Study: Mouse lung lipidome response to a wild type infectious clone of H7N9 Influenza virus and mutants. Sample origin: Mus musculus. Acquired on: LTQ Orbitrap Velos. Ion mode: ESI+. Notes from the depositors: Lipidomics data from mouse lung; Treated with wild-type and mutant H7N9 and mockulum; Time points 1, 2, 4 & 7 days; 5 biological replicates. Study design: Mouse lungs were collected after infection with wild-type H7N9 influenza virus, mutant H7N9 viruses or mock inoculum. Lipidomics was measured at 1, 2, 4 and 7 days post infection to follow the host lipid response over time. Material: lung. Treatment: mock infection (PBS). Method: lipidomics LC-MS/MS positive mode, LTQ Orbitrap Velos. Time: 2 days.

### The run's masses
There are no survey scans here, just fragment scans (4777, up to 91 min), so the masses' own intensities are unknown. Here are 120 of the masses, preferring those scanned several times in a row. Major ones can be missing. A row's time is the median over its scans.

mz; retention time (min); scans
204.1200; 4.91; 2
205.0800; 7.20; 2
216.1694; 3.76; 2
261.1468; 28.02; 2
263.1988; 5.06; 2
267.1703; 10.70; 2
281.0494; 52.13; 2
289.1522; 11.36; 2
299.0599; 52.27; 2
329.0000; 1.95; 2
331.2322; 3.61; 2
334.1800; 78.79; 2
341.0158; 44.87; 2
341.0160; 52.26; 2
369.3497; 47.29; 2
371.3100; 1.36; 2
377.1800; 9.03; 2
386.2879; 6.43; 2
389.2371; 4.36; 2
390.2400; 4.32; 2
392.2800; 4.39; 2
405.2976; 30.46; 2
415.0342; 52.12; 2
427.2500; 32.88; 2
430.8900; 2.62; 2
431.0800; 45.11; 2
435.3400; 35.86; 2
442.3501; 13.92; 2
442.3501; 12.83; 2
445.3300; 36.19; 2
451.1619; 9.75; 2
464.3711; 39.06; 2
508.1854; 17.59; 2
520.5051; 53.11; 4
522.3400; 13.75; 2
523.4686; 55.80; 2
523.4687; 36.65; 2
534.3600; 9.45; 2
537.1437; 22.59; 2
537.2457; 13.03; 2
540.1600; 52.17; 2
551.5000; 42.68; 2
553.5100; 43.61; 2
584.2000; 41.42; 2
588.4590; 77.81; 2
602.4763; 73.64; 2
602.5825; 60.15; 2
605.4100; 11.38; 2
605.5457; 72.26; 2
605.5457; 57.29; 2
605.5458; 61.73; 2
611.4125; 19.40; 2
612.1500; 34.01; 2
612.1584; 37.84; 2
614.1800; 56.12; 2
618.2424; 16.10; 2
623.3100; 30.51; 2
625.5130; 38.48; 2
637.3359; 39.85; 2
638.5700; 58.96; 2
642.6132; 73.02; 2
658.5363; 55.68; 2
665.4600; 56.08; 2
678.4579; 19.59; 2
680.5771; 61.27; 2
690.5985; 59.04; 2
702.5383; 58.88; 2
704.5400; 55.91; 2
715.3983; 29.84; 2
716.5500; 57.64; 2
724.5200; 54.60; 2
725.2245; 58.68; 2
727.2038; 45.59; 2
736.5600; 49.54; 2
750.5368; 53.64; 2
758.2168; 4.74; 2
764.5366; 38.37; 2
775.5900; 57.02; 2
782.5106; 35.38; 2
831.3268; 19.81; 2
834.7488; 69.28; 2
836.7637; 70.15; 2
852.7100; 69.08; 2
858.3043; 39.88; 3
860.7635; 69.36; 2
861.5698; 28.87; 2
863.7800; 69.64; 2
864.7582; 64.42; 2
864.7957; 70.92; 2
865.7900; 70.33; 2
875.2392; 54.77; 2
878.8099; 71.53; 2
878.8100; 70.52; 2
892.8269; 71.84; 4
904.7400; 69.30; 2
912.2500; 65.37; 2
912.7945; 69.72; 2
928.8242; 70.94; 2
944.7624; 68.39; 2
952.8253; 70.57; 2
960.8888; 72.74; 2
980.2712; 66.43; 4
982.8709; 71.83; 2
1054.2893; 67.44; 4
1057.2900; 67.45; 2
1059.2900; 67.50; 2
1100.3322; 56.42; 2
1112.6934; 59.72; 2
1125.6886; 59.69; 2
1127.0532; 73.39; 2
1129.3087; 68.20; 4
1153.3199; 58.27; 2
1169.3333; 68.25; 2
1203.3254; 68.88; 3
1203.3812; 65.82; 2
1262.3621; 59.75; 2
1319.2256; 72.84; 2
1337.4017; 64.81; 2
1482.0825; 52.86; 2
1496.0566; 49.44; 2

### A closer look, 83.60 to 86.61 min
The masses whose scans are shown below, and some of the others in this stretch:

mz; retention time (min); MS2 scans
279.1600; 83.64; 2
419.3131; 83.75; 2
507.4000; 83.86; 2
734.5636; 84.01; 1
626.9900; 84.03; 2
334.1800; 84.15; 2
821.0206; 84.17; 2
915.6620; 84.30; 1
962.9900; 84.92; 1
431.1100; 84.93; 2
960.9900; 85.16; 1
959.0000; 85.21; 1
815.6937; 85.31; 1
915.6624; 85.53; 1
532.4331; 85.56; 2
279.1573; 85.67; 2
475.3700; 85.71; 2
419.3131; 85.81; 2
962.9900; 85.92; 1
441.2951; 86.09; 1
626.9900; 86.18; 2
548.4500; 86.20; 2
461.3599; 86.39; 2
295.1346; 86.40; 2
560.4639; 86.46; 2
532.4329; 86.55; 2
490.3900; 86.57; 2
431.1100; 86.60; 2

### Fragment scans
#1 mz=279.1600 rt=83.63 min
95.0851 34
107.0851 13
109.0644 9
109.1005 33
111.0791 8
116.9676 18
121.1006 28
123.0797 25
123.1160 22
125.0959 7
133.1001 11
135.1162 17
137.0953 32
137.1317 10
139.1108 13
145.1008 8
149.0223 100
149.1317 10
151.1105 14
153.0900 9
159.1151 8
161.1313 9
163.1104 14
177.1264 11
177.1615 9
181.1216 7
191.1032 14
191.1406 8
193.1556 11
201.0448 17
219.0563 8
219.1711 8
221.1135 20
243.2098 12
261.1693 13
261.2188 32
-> Fragments with one fitting formula: 161.1313 C12H17+, 149.1317 C11H17+, 145.1008 C11H13+, 139.1108 C9H15O+, 137.1317 C10H17+, 137.0953 C9H13O+, 135.1162 C10H15+, 133.1001 C10H13+, 125.0959 C8H13O+, 123.1160 C9H15+, 123.0797 C8H11O+, 121.1006 C9H13+, 109.1005 C8H13+, 109.0644 C7H9O+, 107.0851 C8H11+, 95.0851 C7H11+. Formula candidates: C13H27O4S+, score 0.45.

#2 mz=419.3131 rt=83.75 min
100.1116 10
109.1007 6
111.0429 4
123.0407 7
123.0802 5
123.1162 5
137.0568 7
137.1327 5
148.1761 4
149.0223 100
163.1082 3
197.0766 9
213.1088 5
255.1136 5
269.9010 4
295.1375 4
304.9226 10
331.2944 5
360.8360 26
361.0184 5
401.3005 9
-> Tentatively Diisononyl phthalate, CC(C)CCCCCCOC(=O)c1ccccc1C(=O)OCCCCCCC(C)C or a related isomer (C26H42O4, [M+H]+). Estimated probability 0.50.
Assigned peaks:
  149.0223 = C8H5O3+
  137.1327 = C10H17+
  123.1162 = C9H15+
  123.0802 = C8H11O+
  109.1007 = C8H13+

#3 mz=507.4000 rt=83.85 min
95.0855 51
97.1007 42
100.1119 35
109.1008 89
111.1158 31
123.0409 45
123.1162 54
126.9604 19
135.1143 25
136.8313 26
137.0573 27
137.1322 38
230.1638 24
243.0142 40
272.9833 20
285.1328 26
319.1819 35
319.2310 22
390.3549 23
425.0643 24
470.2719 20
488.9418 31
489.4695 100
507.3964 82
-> Fragments with one fitting formula: 137.1322 C10H17+, 123.1162 C9H15+, 111.1158 C8H15+, 109.1008 C8H13+, 100.1119 C6H14N+, 97.1007 C7H13+, 95.0855 C7H11+.

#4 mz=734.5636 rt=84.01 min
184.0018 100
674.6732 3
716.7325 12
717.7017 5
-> Formula candidates: C40H81NO8P+, score 0.51. If right, neutral C40H80NO8P, [M+H]+.

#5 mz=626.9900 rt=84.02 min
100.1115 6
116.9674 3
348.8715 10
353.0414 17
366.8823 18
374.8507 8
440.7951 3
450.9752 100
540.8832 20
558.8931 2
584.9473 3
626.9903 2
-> Reads as inorganic or metal-containing ion. Estimated probability 0.80.

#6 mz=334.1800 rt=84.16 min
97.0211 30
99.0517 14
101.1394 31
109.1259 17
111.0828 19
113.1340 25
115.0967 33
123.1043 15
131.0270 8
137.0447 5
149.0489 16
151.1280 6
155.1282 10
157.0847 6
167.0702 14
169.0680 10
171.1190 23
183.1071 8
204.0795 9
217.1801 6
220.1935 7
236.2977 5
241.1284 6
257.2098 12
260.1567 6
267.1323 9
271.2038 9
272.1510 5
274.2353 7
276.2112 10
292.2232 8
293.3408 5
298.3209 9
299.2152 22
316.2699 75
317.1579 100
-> Fragments with one fitting formula: 157.0847 C8H13O3+, 155.1282 C7H15N4+, 115.0967 C4H11N4+.

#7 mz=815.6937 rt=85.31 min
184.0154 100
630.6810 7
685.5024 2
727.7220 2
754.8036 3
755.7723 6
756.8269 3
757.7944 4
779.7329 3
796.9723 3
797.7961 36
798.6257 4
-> The ion is C47H96N2O6P+. Estimated probability 0.93.
Assigned peaks:
  184.0154 = C7H7NO3P+

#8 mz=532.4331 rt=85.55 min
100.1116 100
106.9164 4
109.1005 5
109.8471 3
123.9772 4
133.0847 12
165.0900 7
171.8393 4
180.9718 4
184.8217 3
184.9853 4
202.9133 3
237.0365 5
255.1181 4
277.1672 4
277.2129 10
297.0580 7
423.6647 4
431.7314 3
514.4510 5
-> Fragments with one fitting formula: 109.1005 C8H13+, 100.1116 C6H14N+. Formula candidates: C33H58NO4+, score 0.36.

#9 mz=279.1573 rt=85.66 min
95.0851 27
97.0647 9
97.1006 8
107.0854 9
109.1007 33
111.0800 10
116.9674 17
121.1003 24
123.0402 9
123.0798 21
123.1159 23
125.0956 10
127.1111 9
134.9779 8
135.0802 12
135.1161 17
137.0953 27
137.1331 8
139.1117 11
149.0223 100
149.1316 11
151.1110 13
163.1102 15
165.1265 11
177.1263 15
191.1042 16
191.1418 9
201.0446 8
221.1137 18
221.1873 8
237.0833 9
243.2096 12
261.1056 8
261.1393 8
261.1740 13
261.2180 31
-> Ion C16H23O4+, likely [M+H]+ of C16H22O4; structure open. Estimated probability 0.93.
Assigned peaks:
  191.1418 = C13H19O+ (loss of C3H4O3)
  177.1263 = C12H17O+
  165.1265 = C11H17O+
  163.1102 = C11H15O+
  151.1110 = C10H15O+
  149.1316 = C11H17+
  149.0223 = C8H5O3+
  139.1117 = C9H15O+
  137.0953 = C9H13O+
  135.1161 = C10H15+
  135.0802 = C9H11O+
  127.1111 = C8H15O+
  125.0956 = C8H13O+
  123.1159 = C9H15+
  123.0798 = C8H11O+
  121.1003 = C9H13+
  111.0800 = C7H11O+
  109.1007 = C8H13+
  107.0854 = C8H11+
  97.1006 = C7H13+
  97.0647 = C6H9O+
  95.0851 = C7H11+
Ranked candidates for C16H22O4 [M+H]+:
  Dibutyl phthalate, CCCCOC(=O)c1ccccc1C(=O)OCCCC: 0.20
  Diisobutyl phthalate, CC(C)COC(=O)c1ccccc1C(=O)OCC(C)C: 0.11
  MEHP, CCCCC(CC)COC(=O)c1ccccc1C(=O)O: 0.06
  Octyl hydrogen phthalate, CCCCCCCCOC(=O)c1ccccc1C(=O)O: 0.04
  something else: 0.59

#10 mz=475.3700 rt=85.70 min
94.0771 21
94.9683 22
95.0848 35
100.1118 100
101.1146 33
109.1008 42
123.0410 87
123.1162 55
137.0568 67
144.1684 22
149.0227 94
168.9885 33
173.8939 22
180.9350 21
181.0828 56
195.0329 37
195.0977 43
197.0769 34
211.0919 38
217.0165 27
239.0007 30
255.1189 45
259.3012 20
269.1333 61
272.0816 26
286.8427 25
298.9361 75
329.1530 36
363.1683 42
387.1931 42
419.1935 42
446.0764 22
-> Fragments with one fitting formula: 123.1162 C9H15+, 109.1008 C8H13+, 100.1118 C6H14N+, 95.0848 C7H11+.

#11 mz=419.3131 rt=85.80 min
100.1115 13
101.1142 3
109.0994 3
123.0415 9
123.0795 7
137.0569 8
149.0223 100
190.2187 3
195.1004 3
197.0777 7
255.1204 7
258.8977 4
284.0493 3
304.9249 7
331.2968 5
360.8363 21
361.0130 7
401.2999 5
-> Tentatively Diisononyl phthalate, CC(C)CCCCCCOC(=O)c1ccccc1C(=O)OCCCCCCC(C)C or a related isomer (C26H42O4, [M+H]+). Estimated probability 0.50.
Assigned peaks:
  331.2968 = C23H39O+ (loss of C3H4O3)
  149.0223 = C8H5O3+
  123.0795 = C8H11O+

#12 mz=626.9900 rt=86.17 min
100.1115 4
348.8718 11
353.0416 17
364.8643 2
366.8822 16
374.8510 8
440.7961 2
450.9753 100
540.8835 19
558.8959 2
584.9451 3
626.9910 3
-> Reads as inorganic or metal-containing ion. Estimated probability 0.80.

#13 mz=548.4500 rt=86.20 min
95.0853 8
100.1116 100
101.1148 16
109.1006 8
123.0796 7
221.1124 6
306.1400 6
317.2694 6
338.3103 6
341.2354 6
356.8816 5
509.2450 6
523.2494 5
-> Fragments with one fitting formula: 123.0796 C8H11O+, 109.1006 C8H13+, 100.1116 C6H14N+, 95.0853 C7H11+. Formula candidates: C30H62NO7+, score 0.09.

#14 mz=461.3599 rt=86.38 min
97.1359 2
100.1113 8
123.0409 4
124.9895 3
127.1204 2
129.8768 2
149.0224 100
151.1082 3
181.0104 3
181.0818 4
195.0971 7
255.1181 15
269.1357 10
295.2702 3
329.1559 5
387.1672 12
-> Ion C29H49O4+, likely [M+H]+ of C29H48O4; structure open. Estimated probability 0.86. Class: Benzene and substituted derivatives. This scan alone may not settle the call.
Assigned peaks:
  149.0224 = C8H5O3+
Ranked candidates for C29H48O4 [M+H]+:
  1-O-decyl 2-O-undecyl benzene-1,2-dicarboxylate, CCCCCCCCCCCOC(=O)c1ccccc1C(=O)OCCCCCCCCCC: 0.13
  2-henicosoxycarbonylbenzoic acid, CCCCCCCCCCCCCCCCCCCCCOC(=O)c1ccccc1C(=O)O: 0.08
  something else: 0.79

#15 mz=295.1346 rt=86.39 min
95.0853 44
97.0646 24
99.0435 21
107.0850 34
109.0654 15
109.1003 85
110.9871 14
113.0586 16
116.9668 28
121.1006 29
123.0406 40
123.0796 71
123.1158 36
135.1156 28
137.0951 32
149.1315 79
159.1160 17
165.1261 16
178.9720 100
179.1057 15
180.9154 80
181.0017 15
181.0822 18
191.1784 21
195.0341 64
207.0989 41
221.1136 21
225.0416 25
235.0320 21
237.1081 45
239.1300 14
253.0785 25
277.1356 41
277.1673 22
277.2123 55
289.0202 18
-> Fragments with one fitting formula: 159.1160 C12H15+, 149.1315 C11H17+, 137.0951 C9H13O+, 135.1156 C10H15+, 123.1158 C9H15+, 123.0796 C8H11O+, 121.1006 C9H13+, 109.1003 C8H13+, 107.0850 C8H11+, 99.0435 C5H7O2+, 97.0646 C6H9O+, 95.0853 C7H11+.

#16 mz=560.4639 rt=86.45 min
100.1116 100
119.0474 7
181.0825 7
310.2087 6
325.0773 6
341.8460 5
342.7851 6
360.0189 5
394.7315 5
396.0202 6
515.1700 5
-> Best ion formula, uncertain: C35H62NO4+. Estimated probability 0.50.
Assigned peaks:
  100.1116 = C6H14N+

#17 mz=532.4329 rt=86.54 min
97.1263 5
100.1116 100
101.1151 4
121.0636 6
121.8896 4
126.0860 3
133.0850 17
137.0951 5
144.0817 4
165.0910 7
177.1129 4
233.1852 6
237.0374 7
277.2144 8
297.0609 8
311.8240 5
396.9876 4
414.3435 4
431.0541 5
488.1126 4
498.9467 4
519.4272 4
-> Best ion formula, uncertain: C33H58NO4+. This scan alone may not settle the call. Estimated probability 0.73.
Assigned peaks:
  277.2144 = C18H29O2+
  165.0910 = C10H13O2+
  137.0951 = C9H13O+
  121.0636 = C8H9O+
  100.1116 = C6H14N+

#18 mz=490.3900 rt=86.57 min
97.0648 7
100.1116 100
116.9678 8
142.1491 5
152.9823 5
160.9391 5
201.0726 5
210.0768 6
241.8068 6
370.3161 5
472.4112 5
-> Fragments with one fitting formula: 100.1116 C6H14N+, 97.0648 C6H9O+. Formula candidates: C27H56NO4S+, score 0.10.

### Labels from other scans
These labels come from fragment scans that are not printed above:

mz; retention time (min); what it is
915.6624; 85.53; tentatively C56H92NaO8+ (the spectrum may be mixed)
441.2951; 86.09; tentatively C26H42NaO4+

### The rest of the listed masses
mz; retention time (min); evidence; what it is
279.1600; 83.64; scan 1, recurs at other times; unlabelled (perhaps background, or a peak's tail)
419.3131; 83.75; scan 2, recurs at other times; tentatively Diisononyl phthalate or an isomer, C26H42O4 [M+H]+, usually a lab contaminant (perhaps background, or a peak's tail)
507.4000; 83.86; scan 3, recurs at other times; unlabelled (perhaps background, or a peak's tail)
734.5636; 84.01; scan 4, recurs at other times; unlabelled (perhaps background, or a peak's tail)
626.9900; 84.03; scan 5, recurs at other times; probably an inorganic or metal-containing ion (perhaps background, or a peak's tail)
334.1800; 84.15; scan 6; unlabelled
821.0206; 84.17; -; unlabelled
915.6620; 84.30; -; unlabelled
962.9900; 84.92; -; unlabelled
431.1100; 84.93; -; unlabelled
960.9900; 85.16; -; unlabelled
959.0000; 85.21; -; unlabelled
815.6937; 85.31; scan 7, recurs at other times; C47H96N2O6P+ (perhaps background, or a peak's tail)
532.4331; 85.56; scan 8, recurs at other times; unlabelled (perhaps background, or a peak's tail)
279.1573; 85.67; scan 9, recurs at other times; probably C16H22O4 [M+H]+ (perhaps background, or a peak's tail)
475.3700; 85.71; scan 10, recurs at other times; unlabelled (perhaps background, or a peak's tail)
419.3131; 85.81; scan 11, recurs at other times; tentatively Diisononyl phthalate or an isomer, C26H42O4 [M+H]+, usually a lab contaminant (perhaps background, or a peak's tail)
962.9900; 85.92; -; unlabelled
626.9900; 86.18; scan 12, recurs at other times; probably an inorganic or metal-containing ion (perhaps background, or a peak's tail)
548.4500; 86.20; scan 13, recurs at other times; unlabelled (perhaps background, or a peak's tail)
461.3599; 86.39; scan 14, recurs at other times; probably C29H48O4 [M+H]+ (perhaps background, or a peak's tail)
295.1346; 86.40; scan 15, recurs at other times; unlabelled (perhaps background, or a peak's tail)
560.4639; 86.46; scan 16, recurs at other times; tentatively C35H62NO4+ (perhaps background, or a peak's tail)
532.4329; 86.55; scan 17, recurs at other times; tentatively C33H58NO4+ (perhaps background, or a peak's tail)
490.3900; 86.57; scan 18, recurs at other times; unlabelled (perhaps background, or a peak's tail)
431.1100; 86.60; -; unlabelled